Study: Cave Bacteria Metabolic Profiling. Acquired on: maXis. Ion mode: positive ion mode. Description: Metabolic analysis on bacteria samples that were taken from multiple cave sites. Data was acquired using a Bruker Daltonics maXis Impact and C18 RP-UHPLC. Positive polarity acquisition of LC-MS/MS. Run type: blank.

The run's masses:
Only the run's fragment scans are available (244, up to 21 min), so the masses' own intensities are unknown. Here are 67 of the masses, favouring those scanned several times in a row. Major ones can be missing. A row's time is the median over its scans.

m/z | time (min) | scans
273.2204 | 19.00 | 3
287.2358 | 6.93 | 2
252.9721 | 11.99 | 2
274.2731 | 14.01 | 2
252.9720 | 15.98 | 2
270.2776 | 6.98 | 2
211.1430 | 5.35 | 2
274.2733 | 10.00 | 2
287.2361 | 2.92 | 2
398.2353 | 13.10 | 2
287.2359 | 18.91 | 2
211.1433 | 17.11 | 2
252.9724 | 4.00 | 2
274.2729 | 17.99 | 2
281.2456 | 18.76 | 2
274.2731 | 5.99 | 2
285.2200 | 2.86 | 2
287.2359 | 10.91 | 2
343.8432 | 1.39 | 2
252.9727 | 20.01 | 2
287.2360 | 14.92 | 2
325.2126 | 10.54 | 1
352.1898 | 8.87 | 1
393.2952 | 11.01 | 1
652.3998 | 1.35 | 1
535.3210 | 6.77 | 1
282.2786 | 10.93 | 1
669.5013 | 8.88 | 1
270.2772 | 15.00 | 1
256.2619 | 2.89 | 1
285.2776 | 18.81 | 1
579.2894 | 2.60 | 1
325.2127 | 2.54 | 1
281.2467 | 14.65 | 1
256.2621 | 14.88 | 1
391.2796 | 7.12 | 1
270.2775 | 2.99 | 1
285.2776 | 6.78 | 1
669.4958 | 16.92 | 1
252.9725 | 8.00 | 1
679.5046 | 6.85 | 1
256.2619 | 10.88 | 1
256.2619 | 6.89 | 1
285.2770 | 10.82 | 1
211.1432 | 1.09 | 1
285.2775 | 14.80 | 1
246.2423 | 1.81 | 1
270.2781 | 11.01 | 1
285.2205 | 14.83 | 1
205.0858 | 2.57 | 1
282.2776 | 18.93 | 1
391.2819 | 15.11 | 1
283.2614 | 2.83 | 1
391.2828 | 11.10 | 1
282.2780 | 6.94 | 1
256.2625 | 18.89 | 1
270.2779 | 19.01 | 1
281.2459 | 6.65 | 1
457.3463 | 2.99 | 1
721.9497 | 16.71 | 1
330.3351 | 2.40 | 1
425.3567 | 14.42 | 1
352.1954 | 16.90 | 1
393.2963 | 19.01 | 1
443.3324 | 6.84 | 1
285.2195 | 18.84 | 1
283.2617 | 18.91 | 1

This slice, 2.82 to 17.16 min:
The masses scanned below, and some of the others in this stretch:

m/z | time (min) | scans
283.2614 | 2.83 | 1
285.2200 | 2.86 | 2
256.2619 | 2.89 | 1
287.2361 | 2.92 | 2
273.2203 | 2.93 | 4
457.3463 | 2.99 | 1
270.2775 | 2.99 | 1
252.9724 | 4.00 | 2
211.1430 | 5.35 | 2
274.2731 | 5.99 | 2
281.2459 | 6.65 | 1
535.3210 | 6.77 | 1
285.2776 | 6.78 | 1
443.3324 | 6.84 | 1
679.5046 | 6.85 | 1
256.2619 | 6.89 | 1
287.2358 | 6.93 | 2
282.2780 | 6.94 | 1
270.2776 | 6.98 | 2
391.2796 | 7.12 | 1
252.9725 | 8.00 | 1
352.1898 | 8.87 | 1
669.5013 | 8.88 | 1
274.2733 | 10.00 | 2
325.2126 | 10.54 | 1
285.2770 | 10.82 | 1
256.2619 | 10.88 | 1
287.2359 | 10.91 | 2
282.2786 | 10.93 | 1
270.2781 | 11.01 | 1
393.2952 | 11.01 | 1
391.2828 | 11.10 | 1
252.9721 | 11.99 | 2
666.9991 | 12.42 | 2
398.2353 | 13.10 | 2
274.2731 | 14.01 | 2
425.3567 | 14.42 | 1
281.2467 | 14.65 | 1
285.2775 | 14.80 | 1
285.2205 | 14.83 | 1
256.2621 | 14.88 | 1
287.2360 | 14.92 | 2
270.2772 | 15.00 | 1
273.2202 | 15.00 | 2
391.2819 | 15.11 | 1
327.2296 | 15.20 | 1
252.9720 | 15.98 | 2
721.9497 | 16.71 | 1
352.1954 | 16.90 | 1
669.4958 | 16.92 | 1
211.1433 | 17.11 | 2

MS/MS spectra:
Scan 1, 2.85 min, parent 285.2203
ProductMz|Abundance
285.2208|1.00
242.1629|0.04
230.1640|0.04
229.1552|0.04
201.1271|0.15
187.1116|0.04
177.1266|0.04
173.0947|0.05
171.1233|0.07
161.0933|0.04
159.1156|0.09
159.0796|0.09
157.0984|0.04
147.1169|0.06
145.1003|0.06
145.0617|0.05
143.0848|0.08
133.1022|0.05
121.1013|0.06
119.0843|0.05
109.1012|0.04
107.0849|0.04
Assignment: Best ion formula, uncertain: C20H29O+.
Peak assignments:
  107.0849 C8H11+
  109.1012 C8H13+
  119.0843 C9H11+
  121.1013 C9H13+
  133.1022 C10H13+
  143.0848 C11H11+
  145.1003 C11H13+
  147.1169 C11H15+
  159.0796 C11H11O+
  159.1156 C12H15+
  173.0947 C12H13O+
  177.1266 C12H17O+
  187.1116 C13H15O+
  201.1271 C14H17O+
  285.2208 precursor

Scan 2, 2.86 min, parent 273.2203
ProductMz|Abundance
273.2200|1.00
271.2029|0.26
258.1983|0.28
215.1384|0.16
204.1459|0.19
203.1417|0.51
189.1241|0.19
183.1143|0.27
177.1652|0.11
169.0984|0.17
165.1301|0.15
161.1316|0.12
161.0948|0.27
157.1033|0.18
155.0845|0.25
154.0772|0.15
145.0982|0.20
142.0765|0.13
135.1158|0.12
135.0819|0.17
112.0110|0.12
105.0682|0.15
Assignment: The ion is C19H29O+. This scan alone may not settle the call.

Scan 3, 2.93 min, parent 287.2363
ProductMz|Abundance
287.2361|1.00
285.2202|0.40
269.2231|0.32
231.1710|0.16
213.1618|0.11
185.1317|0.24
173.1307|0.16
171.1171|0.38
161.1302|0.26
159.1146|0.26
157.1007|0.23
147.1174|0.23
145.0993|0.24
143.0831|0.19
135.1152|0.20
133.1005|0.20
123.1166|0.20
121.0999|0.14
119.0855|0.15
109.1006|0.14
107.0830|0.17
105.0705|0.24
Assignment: The ion is C20H31O+.
Peak assignments:
  105.0705 C8H9+
  109.1006 C8H13+
  119.0855 C9H11+
  121.0999 C9H13+
  123.1166 C9H15+
  133.1005 C10H13+
  135.1152 C10H15+
  147.1174 C11H15+
  157.1007 C12H13+
  171.1171 C13H15+
  173.1307 C13H17+
  185.1317 C14H17+
  213.1618 C16H21+
  287.2361 precursor

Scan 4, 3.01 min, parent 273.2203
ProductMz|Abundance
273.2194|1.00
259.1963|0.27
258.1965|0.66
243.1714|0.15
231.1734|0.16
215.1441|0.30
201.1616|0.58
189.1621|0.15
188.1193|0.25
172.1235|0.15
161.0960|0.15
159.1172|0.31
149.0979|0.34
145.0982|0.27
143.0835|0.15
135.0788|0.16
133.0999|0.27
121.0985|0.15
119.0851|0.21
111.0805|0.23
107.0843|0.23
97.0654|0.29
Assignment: Best ion formula, uncertain: C19H29O+.
Peak assignments:
  97.0654 C6H9O+
  107.0843 C8H11+
  111.0805 C7H11O+
  119.0851 C9H11+
  133.0999 C10H13+
  135.0788 C9H11O+
  149.0979 C10H13O+
  159.1172 C12H15+
  161.0960 C11H13O+
  189.1621 C14H21+
  201.1616 C15H21+
  215.1441 C15H19O+
  231.1734 C16H23O+
  273.2194 precursor

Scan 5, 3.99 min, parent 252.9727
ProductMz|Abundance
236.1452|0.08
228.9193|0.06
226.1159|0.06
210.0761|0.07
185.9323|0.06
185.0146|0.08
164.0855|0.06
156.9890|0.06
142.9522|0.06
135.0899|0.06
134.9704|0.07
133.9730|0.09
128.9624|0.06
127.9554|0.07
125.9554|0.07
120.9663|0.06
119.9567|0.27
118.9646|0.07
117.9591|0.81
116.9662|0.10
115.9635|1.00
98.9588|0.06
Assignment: Likely inorganic or metal-containing ion. This scan alone may not settle the call.

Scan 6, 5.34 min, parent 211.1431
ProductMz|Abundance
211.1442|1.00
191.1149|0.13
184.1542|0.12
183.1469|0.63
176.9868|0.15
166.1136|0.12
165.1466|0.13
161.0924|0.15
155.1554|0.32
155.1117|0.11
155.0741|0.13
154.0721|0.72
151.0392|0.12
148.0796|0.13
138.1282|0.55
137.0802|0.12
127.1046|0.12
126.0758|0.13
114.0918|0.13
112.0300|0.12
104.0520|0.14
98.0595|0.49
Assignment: Tentatively Cyclo(proline-leucine), CC(C)CC1NC(=O)C2CCCN2C1=O or a related isomer (C11H18N2O2, [M+H]+).

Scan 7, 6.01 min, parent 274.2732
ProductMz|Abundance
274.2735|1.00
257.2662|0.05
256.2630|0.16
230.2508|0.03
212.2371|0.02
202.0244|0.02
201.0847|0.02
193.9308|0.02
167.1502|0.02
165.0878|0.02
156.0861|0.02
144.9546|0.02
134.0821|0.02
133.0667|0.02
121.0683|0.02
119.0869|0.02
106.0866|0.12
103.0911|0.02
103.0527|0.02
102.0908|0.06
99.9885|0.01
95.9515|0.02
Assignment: Best ion formula, uncertain: C16H36NO2+.
Candidates, with the chance of each:
  Palmitic acid, CCCCCCCCCCCCCCCC(=O)O as [M+NH4]+: 0.24
  Lauryldiethanolamine, CCCCCCCCCCCCN(CCO)CCO as [M+H]+: 0.04
  not listed: 0.72
Peak assignments:
  102.0908 C5H12NO+
  106.0866 C4H12NO2+
  212.2371 C14H30N+
  256.2630 C16H34NO+
  274.2735 precursor

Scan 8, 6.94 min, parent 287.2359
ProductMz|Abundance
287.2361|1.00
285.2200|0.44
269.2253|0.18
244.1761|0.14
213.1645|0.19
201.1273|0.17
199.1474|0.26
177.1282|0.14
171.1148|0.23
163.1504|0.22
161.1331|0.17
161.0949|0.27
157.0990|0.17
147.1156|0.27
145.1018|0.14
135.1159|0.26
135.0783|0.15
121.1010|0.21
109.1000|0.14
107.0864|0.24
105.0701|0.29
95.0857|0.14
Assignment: The ion is C20H31O+.
Peak assignments:
  95.0857 C7H11+
  105.0701 C8H9+
  107.0864 C8H11+
  109.1000 C8H13+
  121.1010 C9H13+
  135.1159 C10H15+
  145.1018 C11H13+
  147.1156 C11H15+
  161.0949 C11H13O+
  161.1331 C12H17+
  177.1282 C12H17O+
  199.1474 C15H19+
  201.1273 C14H17O+
  213.1645 C16H21+
  269.2253 C20H29+
  287.2361 precursor

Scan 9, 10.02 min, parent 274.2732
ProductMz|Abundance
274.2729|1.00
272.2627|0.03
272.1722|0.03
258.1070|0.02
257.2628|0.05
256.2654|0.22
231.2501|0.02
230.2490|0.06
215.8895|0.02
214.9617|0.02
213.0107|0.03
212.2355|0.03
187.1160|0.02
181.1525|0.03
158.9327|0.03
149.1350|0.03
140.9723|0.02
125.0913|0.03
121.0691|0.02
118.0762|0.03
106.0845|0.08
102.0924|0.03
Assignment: Best ion formula, uncertain: C16H36NO2+.

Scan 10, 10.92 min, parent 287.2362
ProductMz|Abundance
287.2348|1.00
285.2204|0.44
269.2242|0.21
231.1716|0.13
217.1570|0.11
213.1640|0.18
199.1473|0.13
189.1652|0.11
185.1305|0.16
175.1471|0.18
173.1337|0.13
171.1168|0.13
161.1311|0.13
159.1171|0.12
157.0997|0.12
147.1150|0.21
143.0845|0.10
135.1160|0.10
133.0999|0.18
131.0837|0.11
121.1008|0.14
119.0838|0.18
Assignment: The ion is C20H31O+.
Peak assignments:
  119.0838 C9H11+
  121.1008 C9H13+
  131.0837 C10H11+
  133.0999 C10H13+
  135.1160 C10H15+
  143.0845 C11H11+
  157.0997 C12H13+
  159.1171 C12H15+
  161.1311 C12H17+
  171.1168 C13H15+
  173.1337 C13H17+
  175.1471 C13H19+
  185.1305 C14H17+
  189.1652 C14H21+
  199.1473 C15H19+
  213.1640 C16H21+
  217.1570 C15H21O+
  269.2242 C20H29+
  287.2348 precursor

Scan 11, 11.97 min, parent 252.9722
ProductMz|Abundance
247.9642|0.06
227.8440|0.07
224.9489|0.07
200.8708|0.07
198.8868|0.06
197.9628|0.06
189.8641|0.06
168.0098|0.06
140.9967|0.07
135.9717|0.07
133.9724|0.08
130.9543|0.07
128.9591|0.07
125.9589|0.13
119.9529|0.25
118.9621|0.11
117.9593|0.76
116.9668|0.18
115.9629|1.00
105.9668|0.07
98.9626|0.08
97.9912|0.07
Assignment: Likely inorganic or metal-containing ion. This scan alone may not settle the call.

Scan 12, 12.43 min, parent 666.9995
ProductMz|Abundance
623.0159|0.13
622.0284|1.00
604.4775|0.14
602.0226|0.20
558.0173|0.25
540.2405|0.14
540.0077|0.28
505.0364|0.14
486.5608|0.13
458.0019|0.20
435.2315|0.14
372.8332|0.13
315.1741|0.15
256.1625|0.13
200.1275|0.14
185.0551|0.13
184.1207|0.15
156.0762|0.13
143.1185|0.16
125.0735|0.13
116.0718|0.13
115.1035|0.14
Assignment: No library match. No confident formula. Losses from the precursor: CO2 to 623.0159. Low-mass fragments fit 116.0718 C5H10NO2+.

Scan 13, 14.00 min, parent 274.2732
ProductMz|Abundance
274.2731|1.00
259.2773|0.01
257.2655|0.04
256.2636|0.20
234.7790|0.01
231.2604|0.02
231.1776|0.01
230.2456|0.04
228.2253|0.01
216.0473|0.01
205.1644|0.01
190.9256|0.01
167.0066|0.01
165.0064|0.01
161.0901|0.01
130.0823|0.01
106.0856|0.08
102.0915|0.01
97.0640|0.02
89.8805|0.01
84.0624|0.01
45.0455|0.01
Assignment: Best ion formula, uncertain: C16H36NO2+.
Candidates, with the chance of each:
  Palmitic acid, CCCCCCCCCCCCCCCC(=O)O as [M+NH4]+: 0.20
  Lauryldiethanolamine, CCCCCCCCCCCCN(CCO)CCO as [M+H]+: 0.05
  not listed: 0.75
Peak assignments:
  97.0640 C6H9O+
  102.0915 C5H12NO+
  106.0856 C4H12NO2+
  230.2456 C14H32NO+
  256.2636 C16H34NO+
  274.2731 precursor

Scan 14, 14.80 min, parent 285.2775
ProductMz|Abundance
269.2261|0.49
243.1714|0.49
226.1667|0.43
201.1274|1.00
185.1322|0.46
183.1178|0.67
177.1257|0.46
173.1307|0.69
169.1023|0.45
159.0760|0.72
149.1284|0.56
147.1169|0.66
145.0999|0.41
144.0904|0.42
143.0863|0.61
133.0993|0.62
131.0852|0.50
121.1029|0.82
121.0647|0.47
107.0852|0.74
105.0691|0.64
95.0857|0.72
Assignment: Best ion formula, uncertain: C18H37O2+. This scan alone may not settle the call.

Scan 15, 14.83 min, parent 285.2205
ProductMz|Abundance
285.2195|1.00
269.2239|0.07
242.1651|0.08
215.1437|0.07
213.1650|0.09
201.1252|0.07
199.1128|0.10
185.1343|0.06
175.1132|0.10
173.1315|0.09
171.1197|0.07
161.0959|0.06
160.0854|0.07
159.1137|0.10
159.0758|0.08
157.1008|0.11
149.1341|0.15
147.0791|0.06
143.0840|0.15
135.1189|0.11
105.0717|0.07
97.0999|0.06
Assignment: Best ion formula, uncertain: C20H29O+.
Peak assignments:
  97.0999 C7H13+
  105.0717 C8H9+
  143.0840 C11H11+
  147.0791 C10H11O+
  149.1341 C11H17+
  157.1008 C12H13+
  161.0959 C11H13O+
  173.1315 C13H17+
  175.1132 C12H15O+
  185.1343 C14H17+
  199.1128 C14H15O+
  201.1252 C14H17O+
  213.1650 C16H21+
  215.1437 C15H19O+
  285.2195 precursor

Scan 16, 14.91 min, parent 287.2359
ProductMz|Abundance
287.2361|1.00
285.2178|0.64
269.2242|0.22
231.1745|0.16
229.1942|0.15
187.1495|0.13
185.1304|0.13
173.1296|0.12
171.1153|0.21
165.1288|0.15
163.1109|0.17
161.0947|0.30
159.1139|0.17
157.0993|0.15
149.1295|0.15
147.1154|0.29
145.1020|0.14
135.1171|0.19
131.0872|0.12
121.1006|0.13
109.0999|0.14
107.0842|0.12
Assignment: The ion is C20H31O+.
Peak assignments:
  107.0842 C8H11+
  109.0999 C8H13+
  121.1006 C9H13+
  131.0872 C10H11+
  135.1171 C10H15+
  145.1020 C11H13+
  147.1154 C11H15+
  161.0947 C11H13O+
  163.1109 C11H15O+
  165.1288 C11H17O+
  171.1153 C13H15+
  187.1495 C14H19+
  229.1942 C17H25+
  231.1745 C16H23O+
  269.2242 C20H29+
  287.2361 precursor

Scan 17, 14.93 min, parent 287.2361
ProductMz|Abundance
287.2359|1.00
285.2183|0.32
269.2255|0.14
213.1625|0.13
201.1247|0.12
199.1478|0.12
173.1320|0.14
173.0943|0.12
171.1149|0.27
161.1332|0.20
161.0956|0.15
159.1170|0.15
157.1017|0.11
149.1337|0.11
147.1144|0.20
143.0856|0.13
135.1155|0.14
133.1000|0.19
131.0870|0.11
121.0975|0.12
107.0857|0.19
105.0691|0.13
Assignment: The ion is C20H31O+.
Peak assignments:
  105.0691 C8H9+
  107.0857 C8H11+
  131.0870 C10H11+
  133.1000 C10H13+
  135.1155 C10H15+
  143.0856 C11H11+
  149.1337 C11H17+
  157.1017 C12H13+
  159.1170 C12H15+
  161.0956 C11H13O+
  161.1332 C12H17+
  173.0943 C12H13O+
  173.1320 C13H17+
  199.1478 C15H19+
  213.1625 C16H21+
  269.2255 C20H29+
  287.2359 precursor

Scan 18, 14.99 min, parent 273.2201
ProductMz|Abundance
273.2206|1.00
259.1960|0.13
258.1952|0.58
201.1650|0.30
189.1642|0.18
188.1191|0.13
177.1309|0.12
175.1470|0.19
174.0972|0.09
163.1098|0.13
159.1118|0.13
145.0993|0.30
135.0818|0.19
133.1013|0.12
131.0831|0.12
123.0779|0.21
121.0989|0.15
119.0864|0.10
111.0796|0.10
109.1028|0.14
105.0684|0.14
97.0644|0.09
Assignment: Best ion formula, uncertain: C19H29O+.

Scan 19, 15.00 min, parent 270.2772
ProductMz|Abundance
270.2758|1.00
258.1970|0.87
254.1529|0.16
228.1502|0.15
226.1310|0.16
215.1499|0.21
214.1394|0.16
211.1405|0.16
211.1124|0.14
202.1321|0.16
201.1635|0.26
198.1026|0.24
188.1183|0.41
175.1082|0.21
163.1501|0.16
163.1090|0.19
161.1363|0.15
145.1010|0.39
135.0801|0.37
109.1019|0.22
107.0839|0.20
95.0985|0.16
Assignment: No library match. No confident formula.

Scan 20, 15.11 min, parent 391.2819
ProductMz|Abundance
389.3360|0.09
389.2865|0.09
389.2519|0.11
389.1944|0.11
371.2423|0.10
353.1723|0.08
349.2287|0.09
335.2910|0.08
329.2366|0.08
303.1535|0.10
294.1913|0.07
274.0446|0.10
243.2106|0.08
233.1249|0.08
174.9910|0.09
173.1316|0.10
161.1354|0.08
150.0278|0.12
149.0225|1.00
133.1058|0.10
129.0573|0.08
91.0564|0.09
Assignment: Likely formula C24H38O4 ([M+H]+, ion C24H39O4+). This scan alone may not settle the call.
Candidates for C24H38O4 [M+H]+, with the chance of each:
  2-(8-butyldodecoxycarbonyl)benzoic acid, CCCCC(CCCC)CCCCCCCOC(=O)c1ccccc1C(=O)O: 0.06
  Dioctyl Phthalate, CCCCCCCCOC(=O)c1ccccc1C(=O)OCCCCCCCC: 0.04
  2-hexadecoxycarbonylbenzoic acid, CCCCCCCCCCCCCCCCOC(=O)c1ccccc1C(=O)O: 0.03
  not listed: 0.87
Peak assignments:
  149.0225 C8H5O3+
  173.1316 C13H17+
  243.2106 C18H27+
  335.2910 C22H39O2+

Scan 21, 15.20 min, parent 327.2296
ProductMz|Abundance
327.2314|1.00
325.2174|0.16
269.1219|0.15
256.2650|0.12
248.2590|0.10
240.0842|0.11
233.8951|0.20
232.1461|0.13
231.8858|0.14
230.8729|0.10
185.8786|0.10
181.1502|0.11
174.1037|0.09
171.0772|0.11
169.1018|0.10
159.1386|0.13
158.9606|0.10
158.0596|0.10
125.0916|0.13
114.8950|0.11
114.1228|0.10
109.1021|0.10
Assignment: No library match. No confident formula. Low-mass fragments fit 109.1021 C8H13+.

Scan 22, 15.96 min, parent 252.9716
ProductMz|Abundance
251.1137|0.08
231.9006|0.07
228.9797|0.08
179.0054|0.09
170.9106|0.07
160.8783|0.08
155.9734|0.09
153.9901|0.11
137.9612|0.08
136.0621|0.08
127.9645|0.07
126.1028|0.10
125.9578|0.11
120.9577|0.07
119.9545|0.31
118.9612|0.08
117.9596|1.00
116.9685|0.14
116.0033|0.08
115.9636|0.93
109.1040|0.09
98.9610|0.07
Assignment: Likely inorganic or metal-containing ion. This scan alone may not settle the call.

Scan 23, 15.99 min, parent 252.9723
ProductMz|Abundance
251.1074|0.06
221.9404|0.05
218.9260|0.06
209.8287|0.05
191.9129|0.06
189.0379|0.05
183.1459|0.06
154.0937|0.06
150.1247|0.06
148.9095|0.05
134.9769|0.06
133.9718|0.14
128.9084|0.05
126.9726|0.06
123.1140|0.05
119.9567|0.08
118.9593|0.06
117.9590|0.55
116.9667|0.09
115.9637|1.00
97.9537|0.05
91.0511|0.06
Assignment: Likely inorganic or metal-containing ion. This scan alone may not settle the call.

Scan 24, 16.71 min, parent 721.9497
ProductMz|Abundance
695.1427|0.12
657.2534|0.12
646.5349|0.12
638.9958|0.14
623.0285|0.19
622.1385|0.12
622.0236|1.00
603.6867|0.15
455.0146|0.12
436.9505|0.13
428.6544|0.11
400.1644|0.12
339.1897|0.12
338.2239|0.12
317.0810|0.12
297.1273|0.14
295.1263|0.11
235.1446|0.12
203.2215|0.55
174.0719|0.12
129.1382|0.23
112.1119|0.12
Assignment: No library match. No confident formula. Low-mass fragments fit 129.1382 C7H17N2+, 112.1119 C7H14N+.

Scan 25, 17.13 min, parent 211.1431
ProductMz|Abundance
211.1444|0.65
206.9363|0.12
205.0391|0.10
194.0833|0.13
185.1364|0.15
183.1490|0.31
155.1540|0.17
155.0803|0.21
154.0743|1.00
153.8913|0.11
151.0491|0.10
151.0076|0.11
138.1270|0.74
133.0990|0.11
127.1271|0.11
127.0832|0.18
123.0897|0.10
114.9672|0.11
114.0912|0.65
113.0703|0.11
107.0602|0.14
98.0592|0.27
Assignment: Tentatively Cyclo(proline-leucine), CC(C)CC1NC(=O)C2CCCN2C1=O or a related isomer (C11H18N2O2, [M+H]+).
Peak assignments:
  98.0592 C5H8NO+
  107.0602 C6H7N2+
  113.0703 C5H9N2O+
  114.0912 C6H12NO+
  133.0990 C5H13N2O2+
  138.1270 C9H16N+
  155.1540 C9H19N2+
  183.1490 C10H19N2O+
  211.1444 precursor

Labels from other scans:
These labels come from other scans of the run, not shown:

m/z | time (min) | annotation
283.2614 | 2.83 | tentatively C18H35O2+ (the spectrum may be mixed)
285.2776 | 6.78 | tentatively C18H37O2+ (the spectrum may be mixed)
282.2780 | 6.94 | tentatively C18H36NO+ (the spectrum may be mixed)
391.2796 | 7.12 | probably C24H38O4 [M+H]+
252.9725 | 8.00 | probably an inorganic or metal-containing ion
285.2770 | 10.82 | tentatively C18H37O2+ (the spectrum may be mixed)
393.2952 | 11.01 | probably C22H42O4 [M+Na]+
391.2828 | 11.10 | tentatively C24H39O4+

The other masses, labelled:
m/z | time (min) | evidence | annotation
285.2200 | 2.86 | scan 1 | tentatively C20H29O+
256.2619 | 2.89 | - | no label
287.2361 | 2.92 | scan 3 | C20H31O+
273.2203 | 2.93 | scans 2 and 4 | probably C19H29O+
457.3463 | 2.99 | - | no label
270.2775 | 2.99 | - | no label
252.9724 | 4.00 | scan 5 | probably an inorganic or metal-containing ion
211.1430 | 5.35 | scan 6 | tentatively Cyclo(proline-leucine) or an isomer, C11H18N2O2 [M+H]+
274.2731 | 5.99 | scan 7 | tentatively C16H36NO2+
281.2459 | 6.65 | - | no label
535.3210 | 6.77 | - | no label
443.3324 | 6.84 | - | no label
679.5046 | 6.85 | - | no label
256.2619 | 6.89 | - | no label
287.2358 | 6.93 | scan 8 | C20H31O+
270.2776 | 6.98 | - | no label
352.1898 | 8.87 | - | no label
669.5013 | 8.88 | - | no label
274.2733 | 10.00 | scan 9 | tentatively C16H36NO2+
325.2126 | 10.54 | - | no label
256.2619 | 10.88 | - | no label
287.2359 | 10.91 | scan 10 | C20H31O+
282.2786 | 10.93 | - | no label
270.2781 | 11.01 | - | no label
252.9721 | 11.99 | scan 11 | probably an inorganic or metal-containing ion
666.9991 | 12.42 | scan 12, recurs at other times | no label (perhaps background, or a peak's tail)
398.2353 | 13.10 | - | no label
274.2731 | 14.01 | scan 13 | tentatively C16H36NO2+
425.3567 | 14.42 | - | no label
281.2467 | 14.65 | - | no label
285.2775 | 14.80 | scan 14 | tentatively C18H37O2+
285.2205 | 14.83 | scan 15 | tentatively C20H29O+
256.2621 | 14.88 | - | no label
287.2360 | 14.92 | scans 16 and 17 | C20H31O+
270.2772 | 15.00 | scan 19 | no label
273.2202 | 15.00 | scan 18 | tentatively C19H29O+
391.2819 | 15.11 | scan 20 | probably C24H38O4 [M+H]+
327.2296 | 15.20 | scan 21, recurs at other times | no label (perhaps background, or a peak's tail)
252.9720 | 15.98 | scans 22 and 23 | probably an inorganic or metal-containing ion
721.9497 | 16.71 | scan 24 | no label
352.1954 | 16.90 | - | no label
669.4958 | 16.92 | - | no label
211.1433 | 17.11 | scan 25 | tentatively Cyclo(proline-leucine) or an isomer, C11H18N2O2 [M+H]+